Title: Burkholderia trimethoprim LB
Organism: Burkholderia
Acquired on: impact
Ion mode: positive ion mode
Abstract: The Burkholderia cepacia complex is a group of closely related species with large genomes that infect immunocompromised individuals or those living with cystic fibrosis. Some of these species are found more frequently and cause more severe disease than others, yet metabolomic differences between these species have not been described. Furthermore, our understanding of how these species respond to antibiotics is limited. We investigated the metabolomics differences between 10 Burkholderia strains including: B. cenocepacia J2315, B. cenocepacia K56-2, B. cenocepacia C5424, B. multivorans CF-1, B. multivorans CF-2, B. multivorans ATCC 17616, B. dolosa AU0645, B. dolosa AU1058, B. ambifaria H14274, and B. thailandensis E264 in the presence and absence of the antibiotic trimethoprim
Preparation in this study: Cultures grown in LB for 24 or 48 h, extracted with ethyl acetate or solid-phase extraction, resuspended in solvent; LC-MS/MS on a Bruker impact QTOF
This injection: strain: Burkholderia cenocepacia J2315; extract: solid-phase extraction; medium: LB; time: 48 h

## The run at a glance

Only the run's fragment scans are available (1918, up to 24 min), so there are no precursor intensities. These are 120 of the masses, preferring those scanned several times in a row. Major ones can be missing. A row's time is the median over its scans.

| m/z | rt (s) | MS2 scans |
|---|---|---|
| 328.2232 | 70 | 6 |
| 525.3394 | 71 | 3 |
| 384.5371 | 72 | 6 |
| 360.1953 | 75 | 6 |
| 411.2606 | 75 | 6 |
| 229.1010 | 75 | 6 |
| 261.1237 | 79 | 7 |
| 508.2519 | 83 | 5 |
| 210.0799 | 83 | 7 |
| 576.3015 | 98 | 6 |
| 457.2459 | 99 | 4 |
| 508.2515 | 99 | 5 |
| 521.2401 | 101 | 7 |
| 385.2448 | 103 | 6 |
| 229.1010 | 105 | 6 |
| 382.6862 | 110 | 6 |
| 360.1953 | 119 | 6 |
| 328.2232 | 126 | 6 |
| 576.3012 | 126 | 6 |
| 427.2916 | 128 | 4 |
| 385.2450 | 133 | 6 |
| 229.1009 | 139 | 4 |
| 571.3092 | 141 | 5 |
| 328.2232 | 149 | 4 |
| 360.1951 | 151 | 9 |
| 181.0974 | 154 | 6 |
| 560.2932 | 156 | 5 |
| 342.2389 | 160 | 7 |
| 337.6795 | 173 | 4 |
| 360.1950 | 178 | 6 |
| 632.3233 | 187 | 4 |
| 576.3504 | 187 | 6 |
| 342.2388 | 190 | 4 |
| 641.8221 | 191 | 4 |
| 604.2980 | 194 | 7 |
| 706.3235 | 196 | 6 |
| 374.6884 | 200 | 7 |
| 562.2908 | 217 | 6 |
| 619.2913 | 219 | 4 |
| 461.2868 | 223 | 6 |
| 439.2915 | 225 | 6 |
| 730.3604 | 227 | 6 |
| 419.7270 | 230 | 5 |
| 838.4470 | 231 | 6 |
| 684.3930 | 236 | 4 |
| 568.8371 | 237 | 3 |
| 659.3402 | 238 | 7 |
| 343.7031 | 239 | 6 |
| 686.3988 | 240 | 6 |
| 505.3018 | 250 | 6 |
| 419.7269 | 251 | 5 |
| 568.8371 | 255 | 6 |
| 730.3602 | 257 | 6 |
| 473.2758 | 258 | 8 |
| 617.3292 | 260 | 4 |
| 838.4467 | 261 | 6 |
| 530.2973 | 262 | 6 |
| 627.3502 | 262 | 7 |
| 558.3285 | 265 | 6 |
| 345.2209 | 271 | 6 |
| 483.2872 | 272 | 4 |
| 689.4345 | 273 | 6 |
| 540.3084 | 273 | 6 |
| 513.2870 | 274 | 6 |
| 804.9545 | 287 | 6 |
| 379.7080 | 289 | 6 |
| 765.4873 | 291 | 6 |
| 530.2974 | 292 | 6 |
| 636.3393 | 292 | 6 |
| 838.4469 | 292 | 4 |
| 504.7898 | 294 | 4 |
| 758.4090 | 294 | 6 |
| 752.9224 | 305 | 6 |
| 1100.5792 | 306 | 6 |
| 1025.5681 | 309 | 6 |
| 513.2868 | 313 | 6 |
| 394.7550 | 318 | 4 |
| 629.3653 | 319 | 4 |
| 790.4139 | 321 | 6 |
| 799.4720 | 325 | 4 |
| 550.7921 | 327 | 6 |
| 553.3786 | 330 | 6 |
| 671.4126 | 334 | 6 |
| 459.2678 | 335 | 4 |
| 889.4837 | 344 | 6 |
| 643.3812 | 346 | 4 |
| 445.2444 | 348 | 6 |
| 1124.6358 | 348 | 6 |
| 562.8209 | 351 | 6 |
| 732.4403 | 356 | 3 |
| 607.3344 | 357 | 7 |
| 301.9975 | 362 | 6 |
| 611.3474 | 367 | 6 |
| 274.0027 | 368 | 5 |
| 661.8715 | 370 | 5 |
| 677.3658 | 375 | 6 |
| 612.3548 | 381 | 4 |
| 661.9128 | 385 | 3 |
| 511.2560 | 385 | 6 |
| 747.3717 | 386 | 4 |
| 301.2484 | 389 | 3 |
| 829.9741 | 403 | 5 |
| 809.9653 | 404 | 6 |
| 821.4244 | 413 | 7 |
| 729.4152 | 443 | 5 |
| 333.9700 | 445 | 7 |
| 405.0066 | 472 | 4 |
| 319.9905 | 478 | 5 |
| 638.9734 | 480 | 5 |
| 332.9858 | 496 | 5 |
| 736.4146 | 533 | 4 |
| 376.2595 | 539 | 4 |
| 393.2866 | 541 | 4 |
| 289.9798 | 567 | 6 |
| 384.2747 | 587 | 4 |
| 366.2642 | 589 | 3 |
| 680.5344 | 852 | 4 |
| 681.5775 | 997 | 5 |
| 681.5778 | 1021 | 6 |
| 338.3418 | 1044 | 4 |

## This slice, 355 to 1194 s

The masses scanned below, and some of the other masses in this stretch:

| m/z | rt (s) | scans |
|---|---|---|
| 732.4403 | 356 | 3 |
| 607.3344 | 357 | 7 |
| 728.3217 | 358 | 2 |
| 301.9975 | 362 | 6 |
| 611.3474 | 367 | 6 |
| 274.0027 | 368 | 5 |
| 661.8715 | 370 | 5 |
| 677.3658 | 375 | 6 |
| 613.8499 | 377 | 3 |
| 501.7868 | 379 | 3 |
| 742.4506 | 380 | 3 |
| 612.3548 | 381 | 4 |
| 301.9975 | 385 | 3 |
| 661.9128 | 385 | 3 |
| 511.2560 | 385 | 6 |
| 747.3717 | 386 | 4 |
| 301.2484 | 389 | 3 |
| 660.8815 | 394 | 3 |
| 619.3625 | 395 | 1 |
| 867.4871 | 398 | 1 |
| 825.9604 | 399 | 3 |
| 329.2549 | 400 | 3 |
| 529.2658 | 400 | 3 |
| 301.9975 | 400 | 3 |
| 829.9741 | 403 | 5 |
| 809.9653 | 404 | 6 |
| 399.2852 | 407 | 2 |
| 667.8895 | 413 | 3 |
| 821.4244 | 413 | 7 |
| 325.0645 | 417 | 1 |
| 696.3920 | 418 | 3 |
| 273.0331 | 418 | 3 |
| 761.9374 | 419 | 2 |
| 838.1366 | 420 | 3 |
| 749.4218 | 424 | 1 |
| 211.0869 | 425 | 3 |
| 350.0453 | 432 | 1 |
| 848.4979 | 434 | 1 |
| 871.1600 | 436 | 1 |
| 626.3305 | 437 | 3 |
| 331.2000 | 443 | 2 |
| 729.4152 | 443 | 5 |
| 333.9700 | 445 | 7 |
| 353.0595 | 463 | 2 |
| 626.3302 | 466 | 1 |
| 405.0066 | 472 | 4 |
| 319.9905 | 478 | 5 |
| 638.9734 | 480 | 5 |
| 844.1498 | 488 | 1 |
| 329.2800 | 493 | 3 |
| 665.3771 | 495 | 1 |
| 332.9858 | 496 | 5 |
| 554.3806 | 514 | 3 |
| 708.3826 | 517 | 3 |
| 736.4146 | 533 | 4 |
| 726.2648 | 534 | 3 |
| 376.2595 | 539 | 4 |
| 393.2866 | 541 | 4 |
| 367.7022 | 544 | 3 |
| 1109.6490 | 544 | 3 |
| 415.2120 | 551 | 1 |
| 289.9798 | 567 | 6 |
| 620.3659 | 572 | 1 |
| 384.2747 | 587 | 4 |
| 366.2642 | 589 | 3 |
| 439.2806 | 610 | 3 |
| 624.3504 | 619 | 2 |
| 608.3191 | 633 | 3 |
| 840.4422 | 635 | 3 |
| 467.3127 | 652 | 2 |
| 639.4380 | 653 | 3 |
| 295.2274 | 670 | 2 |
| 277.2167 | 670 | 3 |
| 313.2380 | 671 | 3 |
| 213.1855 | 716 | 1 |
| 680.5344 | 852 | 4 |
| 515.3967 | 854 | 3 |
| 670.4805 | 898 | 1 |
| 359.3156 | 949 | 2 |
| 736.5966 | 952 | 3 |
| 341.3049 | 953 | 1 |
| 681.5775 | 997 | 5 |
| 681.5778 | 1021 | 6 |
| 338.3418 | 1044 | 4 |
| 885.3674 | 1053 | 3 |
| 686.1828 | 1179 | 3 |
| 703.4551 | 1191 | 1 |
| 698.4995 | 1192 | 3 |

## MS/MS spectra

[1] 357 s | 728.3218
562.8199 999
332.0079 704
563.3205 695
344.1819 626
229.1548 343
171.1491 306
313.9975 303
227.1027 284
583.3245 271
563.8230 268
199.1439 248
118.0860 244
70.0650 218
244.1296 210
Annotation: Small ions: 118.0860 C5H12NO2+, 70.0650 C4H8N+. Often a marker: 70.0650 (proline immonium); isomers are possible.

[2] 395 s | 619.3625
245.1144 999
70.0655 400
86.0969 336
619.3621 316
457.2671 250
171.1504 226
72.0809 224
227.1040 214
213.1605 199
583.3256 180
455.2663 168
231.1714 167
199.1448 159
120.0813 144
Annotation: Small ions: 86.0969 C5H12N+, 72.0809 C4H10N+, 70.0655 C4H8N+. Often a marker: 86.0969 (leucine or isoleucine immonium), 70.0655 (proline immonium); isomers are possible.

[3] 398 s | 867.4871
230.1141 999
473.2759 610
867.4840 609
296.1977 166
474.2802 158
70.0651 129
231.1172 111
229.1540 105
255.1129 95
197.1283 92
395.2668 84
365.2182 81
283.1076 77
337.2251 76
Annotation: Small ions: 70.0651 C4H8N+.

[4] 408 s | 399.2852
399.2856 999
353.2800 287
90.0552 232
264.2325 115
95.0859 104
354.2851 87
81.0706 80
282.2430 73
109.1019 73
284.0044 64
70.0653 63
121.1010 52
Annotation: Likely formula C21H38N2O5 ([M+H]+, ion C21H39N2O5+). (p = 0.77). Likely class: Carboxylic acids and derivatives.
Peak formulas, by exact mass: 70.0653 C4H8N+; 81.0706 C6H9+; 90.0552 C3H8NO2+; 95.0859 C7H11+; 109.1019 C8H13+; 121.1010 C9H13+; 264.2325 C17H30NO+; 282.2430 C17H32NO2+; 353.2800 C20H37N2O3+ (loss of CH2O2); 399.2856 C21H39N2O5+ (precursor)

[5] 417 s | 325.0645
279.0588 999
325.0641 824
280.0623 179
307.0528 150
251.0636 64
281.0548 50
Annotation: Likely formula C17H12N2O3S ([M+H]+, ion C17H13N2O3S+). (p = 0.95).
Peak formulas, by exact mass: 251.0636 C15H11N2S+ (loss of C2H2O3); 279.0588 C16H11N2OS+ (loss of CH2O2); 307.0528 C17H11N2O2S+ (loss of H2O); 325.0641 C17H13N2O3S+ (precursor)

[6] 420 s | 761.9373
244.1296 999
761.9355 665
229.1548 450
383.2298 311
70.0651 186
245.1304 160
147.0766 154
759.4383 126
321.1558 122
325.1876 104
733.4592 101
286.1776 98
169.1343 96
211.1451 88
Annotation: Small ions: 169.1343 C9H17N2O+, 147.0766 C5H11N2O3+, 70.0651 C4H8N+. Often a marker: 70.0651 (proline immonium); isomers are possible.

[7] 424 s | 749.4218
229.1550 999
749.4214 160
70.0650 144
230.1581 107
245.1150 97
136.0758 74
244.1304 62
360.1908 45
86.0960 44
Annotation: Small ions: 136.0758 C8H10NO+, 70.0650 C4H8N+.

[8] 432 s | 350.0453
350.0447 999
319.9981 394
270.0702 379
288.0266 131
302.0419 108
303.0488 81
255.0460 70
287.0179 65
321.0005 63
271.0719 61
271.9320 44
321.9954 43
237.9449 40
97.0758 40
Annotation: Candidate ion formulas, none certain: C14H12N3O6S+ 0.31; C12H17NO7PS+ 0.12. Losses from the precursor: CH4S to 302.0419. Small ions: 97.0758 C5H9N2+.

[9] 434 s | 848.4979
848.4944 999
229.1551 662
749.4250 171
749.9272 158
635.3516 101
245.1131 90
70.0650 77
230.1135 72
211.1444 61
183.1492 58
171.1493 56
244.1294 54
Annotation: Small ions: 171.1493 C9H19N2O+, 70.0650 C4H8N+.

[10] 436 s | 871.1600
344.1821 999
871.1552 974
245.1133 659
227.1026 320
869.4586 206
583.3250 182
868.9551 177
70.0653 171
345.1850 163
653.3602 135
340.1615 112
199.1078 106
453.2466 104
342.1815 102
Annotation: Small ions: 70.0653 C4H8N+. Often a marker: 70.0653 (proline immonium); isomers are possible.

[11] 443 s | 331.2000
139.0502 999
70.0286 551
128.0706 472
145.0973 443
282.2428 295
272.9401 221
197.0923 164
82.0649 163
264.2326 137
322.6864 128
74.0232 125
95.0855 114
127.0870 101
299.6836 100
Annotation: Small ions: 145.0973 C6H13N2O2+, 139.0502 C6H7N2O2+, 128.0706 C6H10NO2+, 127.0870 C6H11N2O+, 95.0855 C7H11+, 82.0649 C5H8N+, 74.0232 C2H4NO2+, 70.0286 C3H4NO+.

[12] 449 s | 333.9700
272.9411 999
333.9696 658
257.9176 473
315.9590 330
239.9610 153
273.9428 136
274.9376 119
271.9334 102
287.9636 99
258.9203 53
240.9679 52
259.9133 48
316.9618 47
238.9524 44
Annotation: Likely inorganic or metal-containing ion. (p = 0.80)

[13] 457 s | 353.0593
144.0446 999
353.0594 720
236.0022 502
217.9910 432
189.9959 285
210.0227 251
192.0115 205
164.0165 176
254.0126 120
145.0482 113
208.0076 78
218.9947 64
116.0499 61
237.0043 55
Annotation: Likely formula C18H12N2O4S ([M+H]+, ion C18H13N2O4S+). (p = 0.99). Likely class: Indoles and derivatives.
Peak formulas, by exact mass: 116.0499 C8H6N+; 144.0446 C9H6NO+; 164.0165 C8H6NOS+; 192.0115 C9H6NO2S+; 210.0227 C9H8NO3S+; 236.0022 C10H6NO4S+; 353.0594 C18H13N2O4S+ (precursor)

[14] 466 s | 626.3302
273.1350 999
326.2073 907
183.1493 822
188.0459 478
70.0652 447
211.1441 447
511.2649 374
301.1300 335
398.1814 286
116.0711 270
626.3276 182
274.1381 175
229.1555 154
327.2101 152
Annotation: Likely formula C31H43N7O7 ([M+H]+, ion C31H44N7O7+). (p = 0.93). Likely class: Carboxylic acids and derivatives.
Peak formulas, by exact mass: 70.0652 C4H8N+; 116.0711 C5H10NO2+; 188.0459 C9H6N3O2+; 211.1441 C11H19N2O2+; 229.1555 C11H21N2O3+; 273.1350 C14H17N4O2+; 301.1300 C15H17N4O3+; 398.1814 C20H24N5O4+; 511.2649 C26H35N6O5+; 626.3276 C31H44N7O7+ (precursor)

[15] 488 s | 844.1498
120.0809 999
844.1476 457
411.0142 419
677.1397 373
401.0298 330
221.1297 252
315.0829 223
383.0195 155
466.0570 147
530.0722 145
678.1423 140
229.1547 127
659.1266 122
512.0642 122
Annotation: Unknown.

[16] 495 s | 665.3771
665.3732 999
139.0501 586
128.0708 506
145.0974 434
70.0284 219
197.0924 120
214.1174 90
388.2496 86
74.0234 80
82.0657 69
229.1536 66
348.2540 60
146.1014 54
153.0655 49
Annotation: Small ions: 145.0974 C6H13N2O2+, 139.0501 C6H7N2O2+, 128.0708 C6H10NO2+, 82.0657 C5H8N+, 74.0234 C2H4NO2+, 70.0284 C3H4NO+.

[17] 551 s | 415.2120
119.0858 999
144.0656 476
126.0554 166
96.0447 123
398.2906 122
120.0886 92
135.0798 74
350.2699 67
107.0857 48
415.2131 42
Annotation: The ion is C24H31O6+. (p = 0.94).
Chance of each structure for C24H30O6 [M+H]+: Austinoneol, C=C1C2(C)CC3=C(C)C4(C=CC(=O)OC4(C)C)CCC3(C)C1(C(=O)OC)C(=O)C2O: 0.12; Dimethyldibenzylidene sorbitol, Cc1ccc(C2OC3COC(c4ccc(C)c(C)c4)OC3C(C(O)CO)O2)cc1C: 0.04; not listed: 0.84
Peak formulas, by exact mass: 107.0857 C8H11+; 119.0858 C9H11+; 135.0798 C9H11O+; 415.2131 C24H31O6+ (precursor)

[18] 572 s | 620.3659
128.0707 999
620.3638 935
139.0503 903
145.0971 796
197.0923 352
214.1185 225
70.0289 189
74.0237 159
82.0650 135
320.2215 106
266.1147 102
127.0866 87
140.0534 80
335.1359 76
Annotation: Candidate ion formulas, none certain: C31H50N5O8+ 0.12. Small ions: 145.0971 C6H13N2O2+, 139.0503 C6H7N2O2+, 128.0707 C6H10NO2+, 127.0866 C6H11N2O+, 82.0650 C5H8N+, 74.0237 C2H4NO2+, 70.0289 C3H4NO+.

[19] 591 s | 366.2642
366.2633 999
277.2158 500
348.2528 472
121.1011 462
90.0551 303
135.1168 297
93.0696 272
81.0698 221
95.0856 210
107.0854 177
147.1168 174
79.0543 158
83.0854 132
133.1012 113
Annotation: The ion is C21H36NO4+. (p = 0.99).
Peak formulas, by exact mass: 79.0543 C6H7+; 81.0698 C6H9+; 83.0854 C6H11+; 90.0551 C3H8NO2+; 93.0696 C7H9+; 95.0856 C7H11+; 107.0854 C8H11+; 121.1011 C9H13+; 133.1012 C10H13+; 135.1168 C10H15+; 147.1168 C11H15+; 277.2158 C18H29O2+ (loss of C3H7NO2); 348.2528 C21H34NO3+ (loss of H2O); 366.2633 C21H36NO4+ (precursor)

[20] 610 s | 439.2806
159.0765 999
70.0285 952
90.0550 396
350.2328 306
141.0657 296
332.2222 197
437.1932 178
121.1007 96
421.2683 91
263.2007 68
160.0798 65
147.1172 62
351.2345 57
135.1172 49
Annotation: Tentative composition C23H39N2O6+. (p = 0.88).
Peak formulas, by exact mass: 70.0285 C3H4NO+; 90.0550 C3H8NO2+; 121.1007 C9H13+; 135.1172 C10H15+; 141.0657 C6H9N2O2+; 147.1172 C11H15+; 159.0765 C6H11N2O3+; 263.2007 C17H27O2+; 332.2222 C20H30NO3+; 350.2328 C20H32NO4+ (loss of C3H7NO2); 421.2683 C23H37N2O5+ (loss of H2O)

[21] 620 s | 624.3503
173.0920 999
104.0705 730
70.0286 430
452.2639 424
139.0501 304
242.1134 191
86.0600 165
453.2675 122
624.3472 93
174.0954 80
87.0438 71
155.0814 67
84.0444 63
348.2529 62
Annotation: Candidate ion formulas, none certain: C31H50N3O10+ 0.34. Small ions: 173.0920 C7H13N2O3+, 155.0814 C7H11N2O2+, 139.0501 C6H7N2O2+, 104.0705 C4H10NO2+, 87.0438 C4H7O2+, 86.0600 C4H8NO+, 84.0444 C4H6NO+, 70.0286 C3H4NO+.

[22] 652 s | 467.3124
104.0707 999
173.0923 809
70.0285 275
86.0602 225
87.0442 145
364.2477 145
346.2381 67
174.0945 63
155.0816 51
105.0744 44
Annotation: Candidate ion formulas, none certain: C25H43N2O6+ 0.76. If C25H43N2O6+: assigned product ions: 364.2477 C21H34NO4+, 346.2381 C21H32NO3+, 173.0923 C7H13N2O3+, 155.0816 C7H11N2O2+, 104.0707 C4H10NO2+, 87.0442 C4H7O2+, 86.0602 C4H8NO+, 70.0285 C3H4NO+.

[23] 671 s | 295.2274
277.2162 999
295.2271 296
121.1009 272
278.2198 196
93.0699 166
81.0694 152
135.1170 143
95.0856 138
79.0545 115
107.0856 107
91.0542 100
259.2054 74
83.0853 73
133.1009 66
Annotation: The ion is C18H31O3+. (p = 1.00).
Peak formulas, by exact mass: 79.0545 C6H7+; 81.0694 C6H9+; 83.0853 C6H11+; 91.0542 C7H7+; 93.0699 C7H9+; 95.0856 C7H11+; 107.0856 C8H11+; 121.1009 C9H13+; 133.1009 C10H13+; 135.1170 C10H15+; 259.2054 C18H27O+ (loss of 2 H2O); 277.2162 C18H29O2+ (loss of H2O); 295.2271 C18H31O3+ (precursor)

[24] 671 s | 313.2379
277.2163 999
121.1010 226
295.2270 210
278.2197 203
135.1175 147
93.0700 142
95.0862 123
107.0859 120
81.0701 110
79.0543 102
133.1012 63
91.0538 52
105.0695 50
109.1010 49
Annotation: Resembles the [M+H-H2O]+ spectrum of FA 18:2;O3 (m/z 311.2217); the precursor differs by +H2. That gives C18H33O4+. Treat the relationship as a lead only.
Peak formulas, by exact mass: 79.0543 C6H7+; 81.0701 C6H9+; 91.0538 C7H7+; 93.0700 C7H9+; 95.0862 C7H11+; 105.0695 C8H9+; 107.0859 C8H11+; 109.1010 C8H13+; 121.1010 C9H13+; 133.1012 C10H13+; 135.1175 C10H15+; 277.2163 C18H29O2+ (loss of 2 H2O); 295.2270 C18H31O3+ (loss of H2O)

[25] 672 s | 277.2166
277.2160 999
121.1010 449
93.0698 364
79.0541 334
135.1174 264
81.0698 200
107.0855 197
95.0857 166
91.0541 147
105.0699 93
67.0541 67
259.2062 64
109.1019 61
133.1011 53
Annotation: The ion is C18H29O2+. (p = 1.00). Likely class: Fatty Acyls.
Peak formulas, by exact mass: 67.0541 C5H7+; 79.0541 C6H7+; 81.0698 C6H9+; 91.0541 C7H7+; 93.0698 C7H9+; 95.0857 C7H11+; 105.0699 C8H9+; 107.0855 C8H11+; 109.1019 C8H13+; 121.1010 C9H13+; 133.1011 C10H13+; 135.1174 C10H15+; 259.2062 C18H27O+ (loss of H2O); 277.2160 C18H29O2+ (precursor)

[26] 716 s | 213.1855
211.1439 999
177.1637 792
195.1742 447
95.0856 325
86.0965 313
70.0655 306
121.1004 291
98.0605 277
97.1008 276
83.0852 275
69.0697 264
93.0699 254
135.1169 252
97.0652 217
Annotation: Losses from the precursor: H2O to 195.1742, 2 H2O to 177.1637. Small ions: 97.1008 C7H13+, 97.0652 C6H9O+, 95.0856 C7H11+, 83.0852 C6H11+, 69.0697 C5H9+.

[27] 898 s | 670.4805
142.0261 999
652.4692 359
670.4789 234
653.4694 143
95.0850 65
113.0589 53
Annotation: Candidate ion formulas, none certain: C39H64N3O6+ 0.65. If right, neutral C39H63N3O6, [M+H]+. If C39H64N3O6+: fragment formulas: 652.4692 C39H62N3O5+, 113.0589 C6H9O2+, 95.0850 C7H11+. Losses from the precursor: H2O to 652.4692.

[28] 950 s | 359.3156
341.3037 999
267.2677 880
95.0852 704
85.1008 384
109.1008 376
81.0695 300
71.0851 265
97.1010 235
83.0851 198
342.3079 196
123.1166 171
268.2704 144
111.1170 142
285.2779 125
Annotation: C21H42O4, seen as [M+H]+: MG 18:0. Compound class: monoacylglycerol.
Peak formulas, by exact mass: 71.0851 C5H11+; 81.0695 C6H9+; 83.0851 C6H11+; 85.1008 C6H13+; 95.0852 C7H11+; 97.1010 C7H13+; 109.1008 C8H13+; 111.1170 C8H15+; 123.1166 C9H15+; 267.2677 C18H35O+ (loss of C3H8O3); 285.2779 C18H37O2+ (loss of C3H6O2); 341.3037 C21H41O3+ (loss of H2O)

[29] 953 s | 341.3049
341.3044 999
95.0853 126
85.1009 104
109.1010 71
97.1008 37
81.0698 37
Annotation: Comes out with scan 28, and the two masses fit one molecule, C21H42O4, as [M+H]+ there and [M+H-H2O]+ here. The ion is then C21H41O3+.
Peak formulas, by exact mass: 81.0698 C6H9+; 85.1009 C6H13+; 95.0853 C7H11+; 97.1008 C7H13+; 109.1010 C8H13+; 341.3044 C21H41O3+ (precursor)

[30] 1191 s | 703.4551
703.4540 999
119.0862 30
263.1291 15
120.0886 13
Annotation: Tentatively CCCCCCCCCCCCCCCCCC(=O)OCC(O)C1OC(c2ccc(C)c(C)c2)OC2COC(c3ccc(C)c(C)c3)OC21 or a related isomer (C42H64O7, [M+Na]+). This ion alone may not settle the call. (p = 0.50).
Peak formulas, by exact mass: 119.0862 C9H11+; 263.1291 C15H19O4+; 703.4540 C42H64NaO7+ (precursor)

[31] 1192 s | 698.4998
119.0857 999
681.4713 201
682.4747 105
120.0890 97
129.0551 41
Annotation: Appears at about the same time as scan 30, and the two masses fit one molecule, C42H64O7, as [M+Na]+ there and [M+NH4]+ here. The ion is then C42H68NO7+.
Peak formulas, by exact mass: 119.0857 C9H11+; 129.0551 C6H9O3+; 681.4713 C42H65O7+ (loss of NH3)

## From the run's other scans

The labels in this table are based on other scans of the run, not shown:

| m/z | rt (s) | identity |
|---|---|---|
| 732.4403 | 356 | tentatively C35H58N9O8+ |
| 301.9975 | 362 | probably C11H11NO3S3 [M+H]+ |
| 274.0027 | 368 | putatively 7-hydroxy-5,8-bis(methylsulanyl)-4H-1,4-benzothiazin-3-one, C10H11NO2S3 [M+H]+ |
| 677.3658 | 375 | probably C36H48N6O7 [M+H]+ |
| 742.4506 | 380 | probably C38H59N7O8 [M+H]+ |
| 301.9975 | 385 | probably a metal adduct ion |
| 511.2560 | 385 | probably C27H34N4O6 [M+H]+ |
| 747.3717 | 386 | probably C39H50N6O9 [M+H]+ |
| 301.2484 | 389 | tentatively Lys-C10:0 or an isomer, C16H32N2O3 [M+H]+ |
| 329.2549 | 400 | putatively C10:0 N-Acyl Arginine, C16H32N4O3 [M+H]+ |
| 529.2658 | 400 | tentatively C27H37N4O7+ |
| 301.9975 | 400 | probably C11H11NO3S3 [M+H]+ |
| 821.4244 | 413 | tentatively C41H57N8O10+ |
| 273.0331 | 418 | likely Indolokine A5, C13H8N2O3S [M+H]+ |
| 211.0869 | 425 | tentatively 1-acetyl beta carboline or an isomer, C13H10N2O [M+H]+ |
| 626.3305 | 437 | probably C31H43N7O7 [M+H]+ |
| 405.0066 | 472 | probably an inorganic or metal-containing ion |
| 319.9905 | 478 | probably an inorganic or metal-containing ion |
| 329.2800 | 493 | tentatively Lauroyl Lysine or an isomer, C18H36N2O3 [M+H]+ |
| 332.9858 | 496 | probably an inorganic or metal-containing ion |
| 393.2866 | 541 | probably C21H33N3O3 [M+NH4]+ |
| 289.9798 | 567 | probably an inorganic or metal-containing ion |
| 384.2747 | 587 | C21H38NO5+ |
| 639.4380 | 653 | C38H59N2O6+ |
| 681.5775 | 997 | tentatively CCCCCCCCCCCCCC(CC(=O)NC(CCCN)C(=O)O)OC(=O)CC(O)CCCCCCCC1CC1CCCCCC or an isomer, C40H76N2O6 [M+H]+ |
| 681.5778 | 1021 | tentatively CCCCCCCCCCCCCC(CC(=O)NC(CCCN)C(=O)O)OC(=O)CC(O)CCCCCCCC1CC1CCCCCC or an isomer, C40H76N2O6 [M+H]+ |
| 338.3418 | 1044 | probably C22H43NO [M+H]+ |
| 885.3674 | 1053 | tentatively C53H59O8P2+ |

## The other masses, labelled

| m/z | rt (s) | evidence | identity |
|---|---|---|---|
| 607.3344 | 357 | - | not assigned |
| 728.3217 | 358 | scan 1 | not assigned |
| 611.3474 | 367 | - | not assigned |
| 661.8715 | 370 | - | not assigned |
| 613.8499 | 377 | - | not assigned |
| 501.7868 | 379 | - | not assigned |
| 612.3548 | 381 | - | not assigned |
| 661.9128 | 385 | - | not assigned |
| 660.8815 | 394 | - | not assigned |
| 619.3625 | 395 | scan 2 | not assigned |
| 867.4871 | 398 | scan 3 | not assigned |
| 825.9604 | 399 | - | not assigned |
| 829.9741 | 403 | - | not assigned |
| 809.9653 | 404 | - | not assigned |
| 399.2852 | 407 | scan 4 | probably C21H38N2O5 [M+H]+ |
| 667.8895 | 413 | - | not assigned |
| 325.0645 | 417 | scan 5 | probably C17H12N2O3S [M+H]+ |
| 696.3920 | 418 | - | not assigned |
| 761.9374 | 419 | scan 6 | not assigned |
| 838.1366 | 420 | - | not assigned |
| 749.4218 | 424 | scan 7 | not assigned |
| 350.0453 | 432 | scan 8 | not assigned |
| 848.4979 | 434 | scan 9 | not assigned |
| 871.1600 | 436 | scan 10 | not assigned |
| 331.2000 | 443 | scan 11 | not assigned |
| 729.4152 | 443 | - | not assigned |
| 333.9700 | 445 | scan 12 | probably an inorganic or metal-containing ion |
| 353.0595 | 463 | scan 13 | probably C18H12N2O4S [M+H]+ |
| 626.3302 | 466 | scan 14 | probably C31H43N7O7 [M+H]+ |
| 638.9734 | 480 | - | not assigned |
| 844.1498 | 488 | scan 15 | not assigned |
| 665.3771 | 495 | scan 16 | not assigned |
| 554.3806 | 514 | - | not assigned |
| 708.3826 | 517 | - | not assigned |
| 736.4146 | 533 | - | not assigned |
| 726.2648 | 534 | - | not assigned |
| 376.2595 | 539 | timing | probably [M+H]+ of the molecule that gives 393.2866 (C21H33N3O3) |
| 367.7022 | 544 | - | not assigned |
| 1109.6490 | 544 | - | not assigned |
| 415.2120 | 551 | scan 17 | C24H31O6+ |
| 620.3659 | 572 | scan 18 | not assigned |
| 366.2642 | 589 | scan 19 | C21H36NO4+ |
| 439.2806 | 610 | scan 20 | tentatively C23H39N2O6+ |
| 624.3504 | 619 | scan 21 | not assigned |
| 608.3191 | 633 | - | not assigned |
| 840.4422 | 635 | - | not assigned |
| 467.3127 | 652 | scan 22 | not assigned |
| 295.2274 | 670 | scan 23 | C18H31O3+ |
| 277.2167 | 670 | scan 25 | C18H29O2+ |
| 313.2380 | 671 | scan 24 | C18H33O4+ |
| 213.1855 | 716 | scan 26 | not assigned |
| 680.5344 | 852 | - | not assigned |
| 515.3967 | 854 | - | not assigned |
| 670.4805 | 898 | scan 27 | not assigned |
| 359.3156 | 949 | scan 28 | putatively MG 18:0, C21H42O4 [M+H]+ |
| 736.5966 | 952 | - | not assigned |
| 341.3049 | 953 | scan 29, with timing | probably [M+H-H2O]+ of the molecule that gives 359.3156 (putatively MG 18:0) |
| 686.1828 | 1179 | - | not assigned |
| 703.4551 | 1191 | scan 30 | tentatively CCCCCCCCCCCCCCCCCC(=O)OCC(O)C1OC(c2ccc(C)c(C)c2)OC2COC(c3ccc(C)c(C)c3)OC21 or an isomer, C42H64O7 [M+Na]+ |
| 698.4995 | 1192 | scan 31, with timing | probably [M+NH4]+ of the molecule that gives 703.4551 (C42H64O7) |

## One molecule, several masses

- At 541 s, 2 masses probably come from one molecule, C21H33N3O3: 393.2866 [M+NH4]+ and 376.2595 [M+H]+.
- At 949 s, 2 masses probably come from one molecule, putatively MG 18:0 (C21H42O4): 359.3156 [M+H]+ and 341.3049 [M+H-H2O]+.
- At 1191 s, 2 masses probably come from one molecule, tentatively CCCCCCCCCCCCCCCCCC(=O)OCC(O)C1OC(c2ccc(C)c(C)c2)OC2COC(c3ccc(C)c(C)c3)OC21 or an isomer (C42H64O7): 703.4551 [M+Na]+ and 698.4995 [M+NH4]+.